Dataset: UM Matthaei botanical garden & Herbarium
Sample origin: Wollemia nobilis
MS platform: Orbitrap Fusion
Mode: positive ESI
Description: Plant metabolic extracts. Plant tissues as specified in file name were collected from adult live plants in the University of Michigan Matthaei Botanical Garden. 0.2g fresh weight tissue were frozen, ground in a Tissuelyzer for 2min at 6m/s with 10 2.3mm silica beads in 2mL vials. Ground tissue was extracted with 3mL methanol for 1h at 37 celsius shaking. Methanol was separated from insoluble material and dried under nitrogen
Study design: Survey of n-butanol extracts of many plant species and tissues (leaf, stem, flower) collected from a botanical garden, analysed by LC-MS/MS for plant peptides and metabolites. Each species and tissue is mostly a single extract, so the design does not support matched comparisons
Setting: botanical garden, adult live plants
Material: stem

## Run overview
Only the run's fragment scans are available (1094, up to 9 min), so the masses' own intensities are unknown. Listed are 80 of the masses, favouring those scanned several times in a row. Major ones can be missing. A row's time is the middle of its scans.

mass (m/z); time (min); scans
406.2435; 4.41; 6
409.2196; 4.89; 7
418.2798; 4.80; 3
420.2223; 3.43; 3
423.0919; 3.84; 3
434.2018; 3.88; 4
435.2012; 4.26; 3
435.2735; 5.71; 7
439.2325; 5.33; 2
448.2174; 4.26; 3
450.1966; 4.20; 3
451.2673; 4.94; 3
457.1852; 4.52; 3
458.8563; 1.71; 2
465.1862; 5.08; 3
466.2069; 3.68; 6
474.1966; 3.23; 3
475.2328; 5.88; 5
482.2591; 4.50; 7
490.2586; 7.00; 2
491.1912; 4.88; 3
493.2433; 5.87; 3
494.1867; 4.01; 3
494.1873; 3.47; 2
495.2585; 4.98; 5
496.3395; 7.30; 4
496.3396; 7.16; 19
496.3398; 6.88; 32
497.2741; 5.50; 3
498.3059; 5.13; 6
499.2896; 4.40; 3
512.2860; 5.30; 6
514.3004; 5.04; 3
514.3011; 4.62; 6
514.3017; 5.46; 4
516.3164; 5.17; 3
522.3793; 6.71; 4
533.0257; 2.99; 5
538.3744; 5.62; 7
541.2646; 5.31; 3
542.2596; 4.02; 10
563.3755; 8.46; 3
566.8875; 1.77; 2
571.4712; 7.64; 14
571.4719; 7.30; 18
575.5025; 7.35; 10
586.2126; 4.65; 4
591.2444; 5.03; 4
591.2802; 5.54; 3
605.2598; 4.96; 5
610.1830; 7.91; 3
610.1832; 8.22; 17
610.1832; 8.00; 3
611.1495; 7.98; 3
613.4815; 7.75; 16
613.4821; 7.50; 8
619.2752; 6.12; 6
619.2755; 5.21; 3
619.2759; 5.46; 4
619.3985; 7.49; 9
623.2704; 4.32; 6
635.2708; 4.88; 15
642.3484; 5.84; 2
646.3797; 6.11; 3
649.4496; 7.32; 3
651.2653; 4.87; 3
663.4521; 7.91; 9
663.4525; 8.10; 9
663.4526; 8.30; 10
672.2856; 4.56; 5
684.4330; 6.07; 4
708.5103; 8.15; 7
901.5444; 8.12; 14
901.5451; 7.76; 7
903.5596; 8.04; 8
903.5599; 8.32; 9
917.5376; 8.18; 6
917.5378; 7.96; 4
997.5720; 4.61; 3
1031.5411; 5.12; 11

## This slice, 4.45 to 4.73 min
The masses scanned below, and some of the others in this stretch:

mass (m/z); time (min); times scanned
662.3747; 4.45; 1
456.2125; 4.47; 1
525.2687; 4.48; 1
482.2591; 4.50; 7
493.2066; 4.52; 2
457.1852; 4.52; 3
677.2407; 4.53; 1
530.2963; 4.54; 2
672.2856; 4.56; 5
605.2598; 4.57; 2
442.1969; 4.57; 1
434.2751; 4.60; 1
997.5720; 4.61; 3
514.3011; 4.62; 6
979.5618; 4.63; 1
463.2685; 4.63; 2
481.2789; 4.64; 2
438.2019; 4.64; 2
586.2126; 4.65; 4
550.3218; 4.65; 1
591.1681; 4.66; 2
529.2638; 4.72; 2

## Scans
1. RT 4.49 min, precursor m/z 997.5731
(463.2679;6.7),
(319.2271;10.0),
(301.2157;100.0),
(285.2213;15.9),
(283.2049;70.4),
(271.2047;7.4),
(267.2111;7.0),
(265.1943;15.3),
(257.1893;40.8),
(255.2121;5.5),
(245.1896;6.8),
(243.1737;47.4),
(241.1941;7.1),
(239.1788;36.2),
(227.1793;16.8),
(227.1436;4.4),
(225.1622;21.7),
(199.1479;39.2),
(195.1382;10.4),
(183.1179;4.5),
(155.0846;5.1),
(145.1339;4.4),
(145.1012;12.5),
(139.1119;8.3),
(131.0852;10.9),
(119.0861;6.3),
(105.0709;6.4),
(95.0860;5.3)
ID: The ion is C52H85O18+. Confidence 0.97.
Fragment ions:
95.0860 C7H11+
119.0861 C9H11+
131.0852 C10H11+
139.1119 C9H15O+
145.1012 C11H13+
155.0846 C12H11+
195.1382 C12H19O2+
199.1479 C15H19+
227.1436 C16H19O+
227.1793 C17H23+
239.1788 C18H23+
241.1941 C18H25+
243.1737 C17H23O+
245.1896 C17H25O+
257.1893 C18H25O+
265.1943 C20H25+
267.2111 C20H27+
271.2047 C19H27O+
283.2049 C20H27O+
285.2213 C20H29O+
301.2157 C20H29O2+
319.2271 C20H31O3+
463.2679 C26H39O7+

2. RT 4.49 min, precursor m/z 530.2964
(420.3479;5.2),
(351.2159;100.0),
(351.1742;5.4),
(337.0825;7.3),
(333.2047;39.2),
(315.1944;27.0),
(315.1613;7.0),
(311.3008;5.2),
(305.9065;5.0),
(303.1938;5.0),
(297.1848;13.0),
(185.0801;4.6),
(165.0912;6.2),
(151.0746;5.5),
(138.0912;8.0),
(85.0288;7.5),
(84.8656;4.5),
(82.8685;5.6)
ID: Ion C26H44NO10+, likely [M+NH4]+ of C26H40O10; structure open. Confidence 0.96.
Fragment ions:
85.0288 C4H5O2+
151.0746 C9H11O2+
165.0912 C10H13O2+
185.0801 C9H13O4+
303.1938 C19H27O3+
333.2047 C20H29O4+
351.2159 C20H31O5+

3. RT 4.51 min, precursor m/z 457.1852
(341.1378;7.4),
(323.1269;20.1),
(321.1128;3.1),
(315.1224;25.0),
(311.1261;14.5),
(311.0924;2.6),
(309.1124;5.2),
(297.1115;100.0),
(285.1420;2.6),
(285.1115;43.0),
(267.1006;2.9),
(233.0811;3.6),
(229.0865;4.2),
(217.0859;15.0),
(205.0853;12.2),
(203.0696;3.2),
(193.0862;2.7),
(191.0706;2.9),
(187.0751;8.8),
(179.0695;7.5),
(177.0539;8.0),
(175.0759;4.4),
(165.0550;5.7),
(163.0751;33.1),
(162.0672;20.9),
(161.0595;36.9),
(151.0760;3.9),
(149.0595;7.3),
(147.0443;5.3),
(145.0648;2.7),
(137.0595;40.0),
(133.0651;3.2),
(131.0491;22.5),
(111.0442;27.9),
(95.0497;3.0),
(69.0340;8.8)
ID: The ion is C25H29O8+. Confidence 0.93.
Fragment ions:
69.0340 C4H5O+
111.0442 C6H7O2+
131.0491 C9H7O+
137.0595 C8H9O2+
147.0443 C9H7O2+
149.0595 C9H9O2+
161.0595 C10H9O2+
162.0672 C10H10O2+•
163.0751 C10H11O2+
165.0550 C9H9O3+
175.0759 C11H11O2+
177.0539 C10H9O3+
179.0695 C10H11O3+
187.0751 C12H11O2+
205.0853 C12H13O3+
217.0859 C13H13O3+
229.0865 C14H13O3+
285.1115 C17H17O4+
297.1115 C18H17O4+
309.1124 C19H17O4+
311.1261 C19H19O4+
315.1224 C18H19O5+
323.1269 C20H19O4+
341.1378 C20H21O5+

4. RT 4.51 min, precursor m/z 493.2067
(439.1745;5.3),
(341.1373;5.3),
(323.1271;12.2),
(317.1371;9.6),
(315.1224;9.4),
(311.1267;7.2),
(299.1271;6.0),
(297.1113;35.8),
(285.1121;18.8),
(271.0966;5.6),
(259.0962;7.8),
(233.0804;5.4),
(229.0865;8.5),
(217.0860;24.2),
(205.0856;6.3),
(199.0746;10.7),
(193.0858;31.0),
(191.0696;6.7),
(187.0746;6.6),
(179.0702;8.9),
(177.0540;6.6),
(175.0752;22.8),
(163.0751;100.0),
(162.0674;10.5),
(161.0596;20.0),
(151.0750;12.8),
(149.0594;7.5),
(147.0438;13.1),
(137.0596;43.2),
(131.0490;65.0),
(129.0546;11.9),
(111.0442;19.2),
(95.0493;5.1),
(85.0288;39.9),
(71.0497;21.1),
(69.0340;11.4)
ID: Ion C25H33O10+, likely [M+H]+ of C25H32O10; structure open. Confidence 0.81.
Fragment ions:
69.0340 C4H5O+
71.0497 C4H7O+
85.0288 C4H5O2+
95.0493 C6H7O+
111.0442 C6H7O2+
129.0546 C6H9O3+
131.0490 C9H7O+
137.0596 C8H9O2+
147.0438 C9H7O2+
149.0594 C9H9O2+
151.0750 C9H11O2+
161.0596 C10H9O2+
162.0674 C10H10O2+•
163.0751 C10H11O2+
175.0752 C11H11O2+
177.0540 C10H9O3+
179.0702 C10H11O3+
187.0746 C12H11O2+
191.0696 C11H11O3+
193.0858 C11H13O3+
199.0746 C13H11O2+
205.0856 C12H13O3+
217.0860 C13H13O3+
229.0865 C14H13O3+
233.0804 C13H13O4+
259.0962 C15H15O4+
271.0966 C16H15O4+
285.1121 C17H17O4+
297.1113 C18H17O4+
299.1271 C18H19O4+
311.1267 C19H19O4+
315.1224 C18H19O5+
317.1371 C18H21O5+
341.1373 C20H21O5+
439.1745 C25H27O7+ loss of 3 H2O

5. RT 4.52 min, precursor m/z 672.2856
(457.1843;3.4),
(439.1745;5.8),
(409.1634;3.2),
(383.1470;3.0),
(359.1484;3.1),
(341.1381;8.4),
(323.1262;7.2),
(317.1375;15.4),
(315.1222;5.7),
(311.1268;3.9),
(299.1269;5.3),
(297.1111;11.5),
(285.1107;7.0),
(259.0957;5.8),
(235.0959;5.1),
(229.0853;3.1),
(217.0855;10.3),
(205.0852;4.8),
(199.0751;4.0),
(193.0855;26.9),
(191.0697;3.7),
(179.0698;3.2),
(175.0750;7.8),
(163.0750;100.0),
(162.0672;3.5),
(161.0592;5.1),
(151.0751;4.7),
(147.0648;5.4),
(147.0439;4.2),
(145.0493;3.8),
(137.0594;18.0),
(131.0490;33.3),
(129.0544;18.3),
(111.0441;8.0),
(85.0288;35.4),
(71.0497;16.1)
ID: Ion C31H46NO15+, likely [M+NH4]+ of C31H42O15; structure open. Confidence 0.98.
Fragment ions:
71.0497 C4H7O+
85.0288 C4H5O2+
111.0441 C6H7O2+
129.0544 C6H9O3+
131.0490 C9H7O+
137.0594 C8H9O2+
147.0439 C9H7O2+
147.0648 C6H11O4+
151.0751 C9H11O2+
161.0592 C10H9O2+
163.0750 C10H11O2+
175.0750 C11H11O2+
193.0855 C11H13O3+
199.0751 C13H11O2+
205.0852 C12H13O3+
217.0855 C13H13O3+
235.0959 C13H15O4+
259.0957 C15H15O4+
285.1107 C17H17O4+
297.1111 C18H17O4+
299.1269 C18H19O4+
315.1222 C18H19O5+
317.1375 C18H21O5+
323.1262 C20H19O4+
341.1381 C20H21O5+

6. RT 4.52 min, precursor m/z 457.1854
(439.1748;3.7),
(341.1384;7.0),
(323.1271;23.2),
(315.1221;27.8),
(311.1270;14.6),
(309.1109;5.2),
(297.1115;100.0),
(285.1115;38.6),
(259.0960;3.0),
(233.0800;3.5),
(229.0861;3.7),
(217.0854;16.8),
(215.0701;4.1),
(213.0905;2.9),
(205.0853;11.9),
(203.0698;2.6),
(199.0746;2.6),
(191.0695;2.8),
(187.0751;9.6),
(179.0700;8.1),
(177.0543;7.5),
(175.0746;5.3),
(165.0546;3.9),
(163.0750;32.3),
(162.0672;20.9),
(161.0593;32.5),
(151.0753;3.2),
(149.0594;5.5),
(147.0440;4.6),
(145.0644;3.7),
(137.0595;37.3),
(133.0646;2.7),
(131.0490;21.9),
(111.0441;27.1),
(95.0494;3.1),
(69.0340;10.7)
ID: Comes out with scan 4, and together they fit one molecule, C25H32O10, as [M+H]+ there and [M+H-2H2O]+ here. The ion is then C25H29O8+.
Fragment ions:
69.0340 C4H5O+
111.0441 C6H7O2+
131.0490 C9H7O+
137.0595 C8H9O2+
147.0440 C9H7O2+
149.0594 C9H9O2+
161.0593 C10H9O2+
162.0672 C10H10O2+•
163.0750 C10H11O2+
175.0746 C11H11O2+
177.0543 C10H9O3+
179.0700 C10H11O3+
187.0751 C12H11O2+
205.0853 C12H13O3+
215.0701 C13H11O3+
217.0854 C13H13O3+
285.1115 C17H17O4+
297.1115 C18H17O4+
309.1109 C19H17O4+
311.1270 C19H19O4+
315.1221 C18H19O5+
323.1271 C20H19O4+
341.1384 C20H21O5+

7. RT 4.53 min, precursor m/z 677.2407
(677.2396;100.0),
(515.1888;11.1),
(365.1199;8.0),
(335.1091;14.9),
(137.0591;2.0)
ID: Appears at about the same time as scan 5, and together they fit one molecule, C31H42O15, as [M+NH4]+ there and [M+Na]+ here. That would make the ion C31H42NaO15+.
Fragment ions:
137.0591 C8H9O2+
335.1091 C15H20NaO7+
365.1199 C16H22NaO8+
515.1888 C25H32NaO10+
677.2396 precursor

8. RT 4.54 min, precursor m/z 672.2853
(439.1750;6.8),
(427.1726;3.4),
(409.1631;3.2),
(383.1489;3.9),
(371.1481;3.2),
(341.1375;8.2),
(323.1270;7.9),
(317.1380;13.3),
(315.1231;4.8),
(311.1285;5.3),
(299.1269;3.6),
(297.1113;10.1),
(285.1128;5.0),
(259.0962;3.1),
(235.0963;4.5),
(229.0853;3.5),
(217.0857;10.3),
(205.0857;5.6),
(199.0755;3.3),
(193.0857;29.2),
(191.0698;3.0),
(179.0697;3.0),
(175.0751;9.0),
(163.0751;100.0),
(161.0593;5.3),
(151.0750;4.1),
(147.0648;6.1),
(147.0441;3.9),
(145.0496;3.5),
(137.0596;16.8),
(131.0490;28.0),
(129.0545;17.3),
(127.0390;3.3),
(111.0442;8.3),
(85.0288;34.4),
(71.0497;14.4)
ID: Ion C31H46NO15+, likely [M+NH4]+ of C31H42O15; structure open. Confidence 0.98.
Fragment ions:
71.0497 C4H7O+
85.0288 C4H5O2+
111.0442 C6H7O2+
129.0545 C6H9O3+
131.0490 C9H7O+
137.0596 C8H9O2+
147.0648 C6H11O4+
151.0750 C9H11O2+
161.0593 C10H9O2+
163.0751 C10H11O2+
175.0751 C11H11O2+
193.0857 C11H13O3+
205.0857 C12H13O3+
217.0857 C13H13O3+
235.0963 C13H15O4+
285.1128 C17H17O4+
297.1113 C18H17O4+
311.1285 C19H19O4+
315.1231 C18H19O5+
317.1380 C18H21O5+
323.1270 C20H19O4+
341.1375 C20H21O5+

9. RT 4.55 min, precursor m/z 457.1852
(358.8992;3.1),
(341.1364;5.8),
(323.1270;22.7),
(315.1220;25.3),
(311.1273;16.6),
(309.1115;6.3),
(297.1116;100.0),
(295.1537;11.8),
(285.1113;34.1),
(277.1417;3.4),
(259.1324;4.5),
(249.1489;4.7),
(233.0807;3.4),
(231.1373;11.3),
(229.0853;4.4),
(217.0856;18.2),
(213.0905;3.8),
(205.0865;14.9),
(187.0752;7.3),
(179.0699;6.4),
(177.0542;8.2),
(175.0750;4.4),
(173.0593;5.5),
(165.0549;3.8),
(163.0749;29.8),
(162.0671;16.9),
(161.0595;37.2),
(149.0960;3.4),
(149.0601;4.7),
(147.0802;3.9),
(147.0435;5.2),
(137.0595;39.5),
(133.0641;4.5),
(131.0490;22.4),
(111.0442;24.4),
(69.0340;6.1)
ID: Appears at about the same time as scan 4, and the two masses fit one molecule, C25H32O10, as [M+H]+ there and [M+H-2H2O]+ here. So this ion is probably C25H29O8+.
Fragment ions:
69.0340 C4H5O+
111.0442 C6H7O2+
131.0490 C9H7O+
133.0641 C9H9O+
137.0595 C8H9O2+
147.0435 C9H7O2+
149.0601 C9H9O2+
161.0595 C10H9O2+
162.0671 C10H10O2+•
163.0749 C10H11O2+
173.0593 C11H9O2+
175.0750 C11H11O2+
177.0542 C10H9O3+
179.0699 C10H11O3+
187.0752 C12H11O2+
205.0865 C12H13O3+
217.0856 C13H13O3+
229.0853 C14H13O3+
231.1373 C15H19O2+
249.1489 C15H21O3+
259.1324 C16H19O3+
285.1113 C17H17O4+
295.1537 C16H23O5+
297.1116 C18H17O4+
309.1115 C19H17O4+
311.1273 C19H19O4+
315.1220 C18H19O5+
323.1270 C20H19O4+
341.1364 C20H21O5+

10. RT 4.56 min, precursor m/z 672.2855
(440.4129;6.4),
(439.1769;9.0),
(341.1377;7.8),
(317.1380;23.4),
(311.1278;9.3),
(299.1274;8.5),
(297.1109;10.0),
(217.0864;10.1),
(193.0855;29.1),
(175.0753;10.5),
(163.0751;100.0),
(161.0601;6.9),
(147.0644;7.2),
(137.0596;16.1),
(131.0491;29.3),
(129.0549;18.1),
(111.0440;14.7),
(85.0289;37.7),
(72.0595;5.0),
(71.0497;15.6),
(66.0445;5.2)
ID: Ion C31H46NO15+, likely [M+NH4]+ of C31H42O15; structure open. Confidence 0.97.
Fragment ions:
71.0497 C4H7O+
85.0289 C4H5O2+
111.0440 C6H7O2+
129.0549 C6H9O3+
131.0491 C9H7O+
137.0596 C8H9O2+
147.0644 C6H11O4+
161.0601 C10H9O2+
163.0751 C10H11O2+
175.0753 C11H11O2+
193.0855 C11H13O3+
217.0864 C13H13O3+
297.1109 C18H17O4+
299.1274 C18H19O4+
311.1278 C19H19O4+
317.1380 C18H21O5+
341.1377 C20H21O5+

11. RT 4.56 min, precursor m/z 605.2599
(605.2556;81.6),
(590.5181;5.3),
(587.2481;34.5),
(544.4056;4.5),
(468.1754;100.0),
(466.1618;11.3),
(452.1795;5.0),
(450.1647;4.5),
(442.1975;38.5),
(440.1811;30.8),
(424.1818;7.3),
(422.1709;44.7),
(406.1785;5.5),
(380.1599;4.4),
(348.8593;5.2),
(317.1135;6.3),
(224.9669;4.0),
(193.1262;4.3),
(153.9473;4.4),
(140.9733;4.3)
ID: Precursor loses H2O to 587.2481. Candidate ion formulas, none certain: C23H47N2O12P2+, score 0.63. Top candidate: [M+H]+ of C23H46N2O12P2. Under C23H47N2O12P2+: fragment formulas: 587.2481 C23H45N2O11P2+, 466.1618 C15H34NO11P2+, 452.1795 C15H36NO10P2+, 450.1647 C15H34NO10P2+, 406.1785 C21H29NO5P+, 380.1599 C12H32NO8P2+. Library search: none.

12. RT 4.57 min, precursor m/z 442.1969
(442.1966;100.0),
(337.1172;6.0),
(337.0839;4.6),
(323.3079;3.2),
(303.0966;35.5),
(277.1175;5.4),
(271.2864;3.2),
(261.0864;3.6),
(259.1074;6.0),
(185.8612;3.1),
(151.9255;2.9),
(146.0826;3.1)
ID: Ion C23H28N3O6+, likely [M+H]+ of C23H27N3O6; structure open. Confidence 0.73.
Fragment ions:
259.1074 C14H15N2O3+
261.0864 C13H13N2O4+
277.1175 C14H17N2O4+
303.0966 C15H15N2O5+
337.1172 C19H17N2O4+
442.1966 precursor

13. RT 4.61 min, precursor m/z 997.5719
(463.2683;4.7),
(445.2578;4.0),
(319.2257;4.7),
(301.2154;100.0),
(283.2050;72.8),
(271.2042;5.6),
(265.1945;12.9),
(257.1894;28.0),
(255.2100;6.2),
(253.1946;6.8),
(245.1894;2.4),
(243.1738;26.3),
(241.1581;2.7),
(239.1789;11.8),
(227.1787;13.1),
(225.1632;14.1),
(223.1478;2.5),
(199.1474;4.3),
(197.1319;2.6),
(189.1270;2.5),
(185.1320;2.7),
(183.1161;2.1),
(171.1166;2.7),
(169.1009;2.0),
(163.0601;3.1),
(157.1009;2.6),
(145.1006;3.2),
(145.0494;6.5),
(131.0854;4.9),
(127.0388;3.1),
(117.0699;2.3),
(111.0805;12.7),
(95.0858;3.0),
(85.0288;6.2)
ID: The ion is C52H85O18+. Confidence 0.97.
Fragment ions:
85.0288 C4H5O2+
111.0805 C7H11O+
131.0854 C10H11+
145.0494 C6H9O4+
199.1474 C15H19+
225.1632 C17H21+
227.1787 C17H23+
239.1789 C18H23+
243.1738 C17H23O+
253.1946 C19H25+
255.2100 C19H27+
257.1894 C18H25O+
265.1945 C20H25+
271.2042 C19H27O+
283.2050 C20H27O+
301.2154 C20H29O2+
319.2257 C20H31O3+
463.2683 C26H39O7+

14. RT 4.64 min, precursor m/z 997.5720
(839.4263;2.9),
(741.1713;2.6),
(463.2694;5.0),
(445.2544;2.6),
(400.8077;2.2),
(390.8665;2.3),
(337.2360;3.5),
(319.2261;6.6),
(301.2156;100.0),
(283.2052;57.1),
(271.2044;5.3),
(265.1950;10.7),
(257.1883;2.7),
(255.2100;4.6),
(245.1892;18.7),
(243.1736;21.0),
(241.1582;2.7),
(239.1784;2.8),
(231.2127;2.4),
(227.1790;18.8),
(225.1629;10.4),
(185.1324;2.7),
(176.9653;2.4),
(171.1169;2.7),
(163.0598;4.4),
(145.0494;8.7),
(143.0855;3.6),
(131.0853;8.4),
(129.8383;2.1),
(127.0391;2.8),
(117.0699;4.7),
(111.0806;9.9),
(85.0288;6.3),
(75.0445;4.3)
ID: The ion is C52H85O18+. Confidence 0.97.
Fragment ions:
75.0445 C3H7O2+
85.0288 C4H5O2+
111.0806 C7H11O+
117.0699 C9H9+
131.0853 C10H11+
145.0494 C6H9O4+
163.0598 C6H11O5+
225.1629 C17H21+
227.1790 C17H23+
243.1736 C17H23O+
245.1892 C17H25O+
255.2100 C19H27+
265.1950 C20H25+
271.2044 C19H27O+
283.2052 C20H27O+
301.2156 C20H29O2+
319.2261 C20H31O3+
463.2694 C26H39O7+

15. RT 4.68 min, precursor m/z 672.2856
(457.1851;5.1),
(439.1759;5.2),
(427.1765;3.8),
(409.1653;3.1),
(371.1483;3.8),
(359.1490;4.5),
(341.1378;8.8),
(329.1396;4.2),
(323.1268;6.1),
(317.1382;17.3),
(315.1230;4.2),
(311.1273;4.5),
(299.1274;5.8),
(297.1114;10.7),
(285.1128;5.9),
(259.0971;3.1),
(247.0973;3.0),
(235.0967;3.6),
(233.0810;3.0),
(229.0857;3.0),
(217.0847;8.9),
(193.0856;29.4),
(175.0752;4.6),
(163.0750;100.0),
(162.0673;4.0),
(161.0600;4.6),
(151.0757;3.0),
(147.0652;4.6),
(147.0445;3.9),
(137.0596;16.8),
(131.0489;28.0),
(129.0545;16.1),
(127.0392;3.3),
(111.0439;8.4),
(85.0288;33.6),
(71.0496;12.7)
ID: Ion C31H46NO15+, likely [M+NH4]+ of C31H42O15; structure open. Confidence 0.98.
Fragment ions:
71.0496 C4H7O+
85.0288 C4H5O2+
111.0439 C6H7O2+
129.0545 C6H9O3+
131.0489 C9H7O+
137.0596 C8H9O2+
147.0652 C6H11O4+
161.0600 C10H9O2+
163.0750 C10H11O2+
175.0752 C11H11O2+
193.0856 C11H13O3+
217.0847 C13H13O3+
285.1128 C17H17O4+
297.1114 C18H17O4+
299.1274 C18H19O4+
311.1273 C19H19O4+
315.1230 C18H19O5+
317.1382 C18H21O5+
323.1268 C20H19O4+
329.1396 C19H21O5+
341.1378 C20H21O5+
359.1490 C20H23O6+

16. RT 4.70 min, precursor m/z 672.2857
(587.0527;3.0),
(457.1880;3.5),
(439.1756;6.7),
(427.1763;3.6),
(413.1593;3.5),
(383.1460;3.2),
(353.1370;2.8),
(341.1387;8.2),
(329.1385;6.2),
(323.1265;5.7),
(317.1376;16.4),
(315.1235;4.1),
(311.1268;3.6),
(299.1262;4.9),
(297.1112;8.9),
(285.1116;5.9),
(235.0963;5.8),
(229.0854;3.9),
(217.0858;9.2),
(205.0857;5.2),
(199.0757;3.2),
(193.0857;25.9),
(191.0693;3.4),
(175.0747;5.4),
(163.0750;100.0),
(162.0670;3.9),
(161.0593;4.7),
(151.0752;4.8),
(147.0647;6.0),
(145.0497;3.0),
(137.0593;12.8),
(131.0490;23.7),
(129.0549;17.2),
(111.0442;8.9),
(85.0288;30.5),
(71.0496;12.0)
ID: Ion C31H46NO15+, likely [M+NH4]+ of C31H42O15; structure open. Confidence 0.98.
Fragment ions:
71.0496 C4H7O+
85.0288 C4H5O2+
111.0442 C6H7O2+
129.0549 C6H9O3+
131.0490 C9H7O+
137.0593 C8H9O2+
147.0647 C6H11O4+
151.0752 C9H11O2+
161.0593 C10H9O2+
163.0750 C10H11O2+
175.0747 C11H11O2+
193.0857 C11H13O3+
205.0857 C12H13O3+
217.0858 C13H13O3+
235.0963 C13H15O4+
285.1116 C17H17O4+
297.1112 C18H17O4+
299.1262 C18H19O4+
315.1235 C18H19O5+
317.1376 C18H21O5+
323.1265 C20H19O4+
329.1385 C19H21O5+
341.1387 C20H21O5+

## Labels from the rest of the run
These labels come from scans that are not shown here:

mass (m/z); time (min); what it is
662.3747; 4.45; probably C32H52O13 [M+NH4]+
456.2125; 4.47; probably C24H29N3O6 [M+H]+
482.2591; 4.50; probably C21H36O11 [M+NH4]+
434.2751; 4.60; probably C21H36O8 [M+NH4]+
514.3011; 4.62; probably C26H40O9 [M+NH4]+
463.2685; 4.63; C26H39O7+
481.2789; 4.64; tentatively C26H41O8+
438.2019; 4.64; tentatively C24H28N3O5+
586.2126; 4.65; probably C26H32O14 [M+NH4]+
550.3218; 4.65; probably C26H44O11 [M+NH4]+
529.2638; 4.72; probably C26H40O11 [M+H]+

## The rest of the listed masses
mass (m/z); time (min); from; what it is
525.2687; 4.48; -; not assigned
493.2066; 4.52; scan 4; probably C25H32O10 [M+H]+
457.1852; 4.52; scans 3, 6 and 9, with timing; probably [M+H-2H2O]+ of the molecule that gives 493.2066 (C25H32O10)
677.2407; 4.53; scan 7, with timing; probably [M+Na]+ of the molecule that gives 672.2856 (C31H42O15)
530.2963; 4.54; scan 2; probably C26H40O10 [M+NH4]+
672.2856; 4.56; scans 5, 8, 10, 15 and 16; probably C31H42O15 [M+NH4]+
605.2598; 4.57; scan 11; not assigned
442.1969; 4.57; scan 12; probably C23H27N3O6 [M+H]+
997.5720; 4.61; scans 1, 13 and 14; C52H85O18+
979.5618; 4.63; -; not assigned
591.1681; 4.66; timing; probably [M+Na]+ of the molecule that gives 586.2126 (C26H32O14)

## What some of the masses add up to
- At 4.52 min, 2 masses probably come from one molecule, C25H32O10: 493.2066 [M+H]+ and 457.1852 [M+H-2H2O]+.
- At 4.56 min, 2 masses probably come from one molecule, C31H42O15: 672.2856 [M+NH4]+ and 677.2407 [M+Na]+.
- At 4.65 min, 2 masses probably come from one molecule, C26H32O14: 586.2126 [M+NH4]+ and 591.1681 [M+Na]+.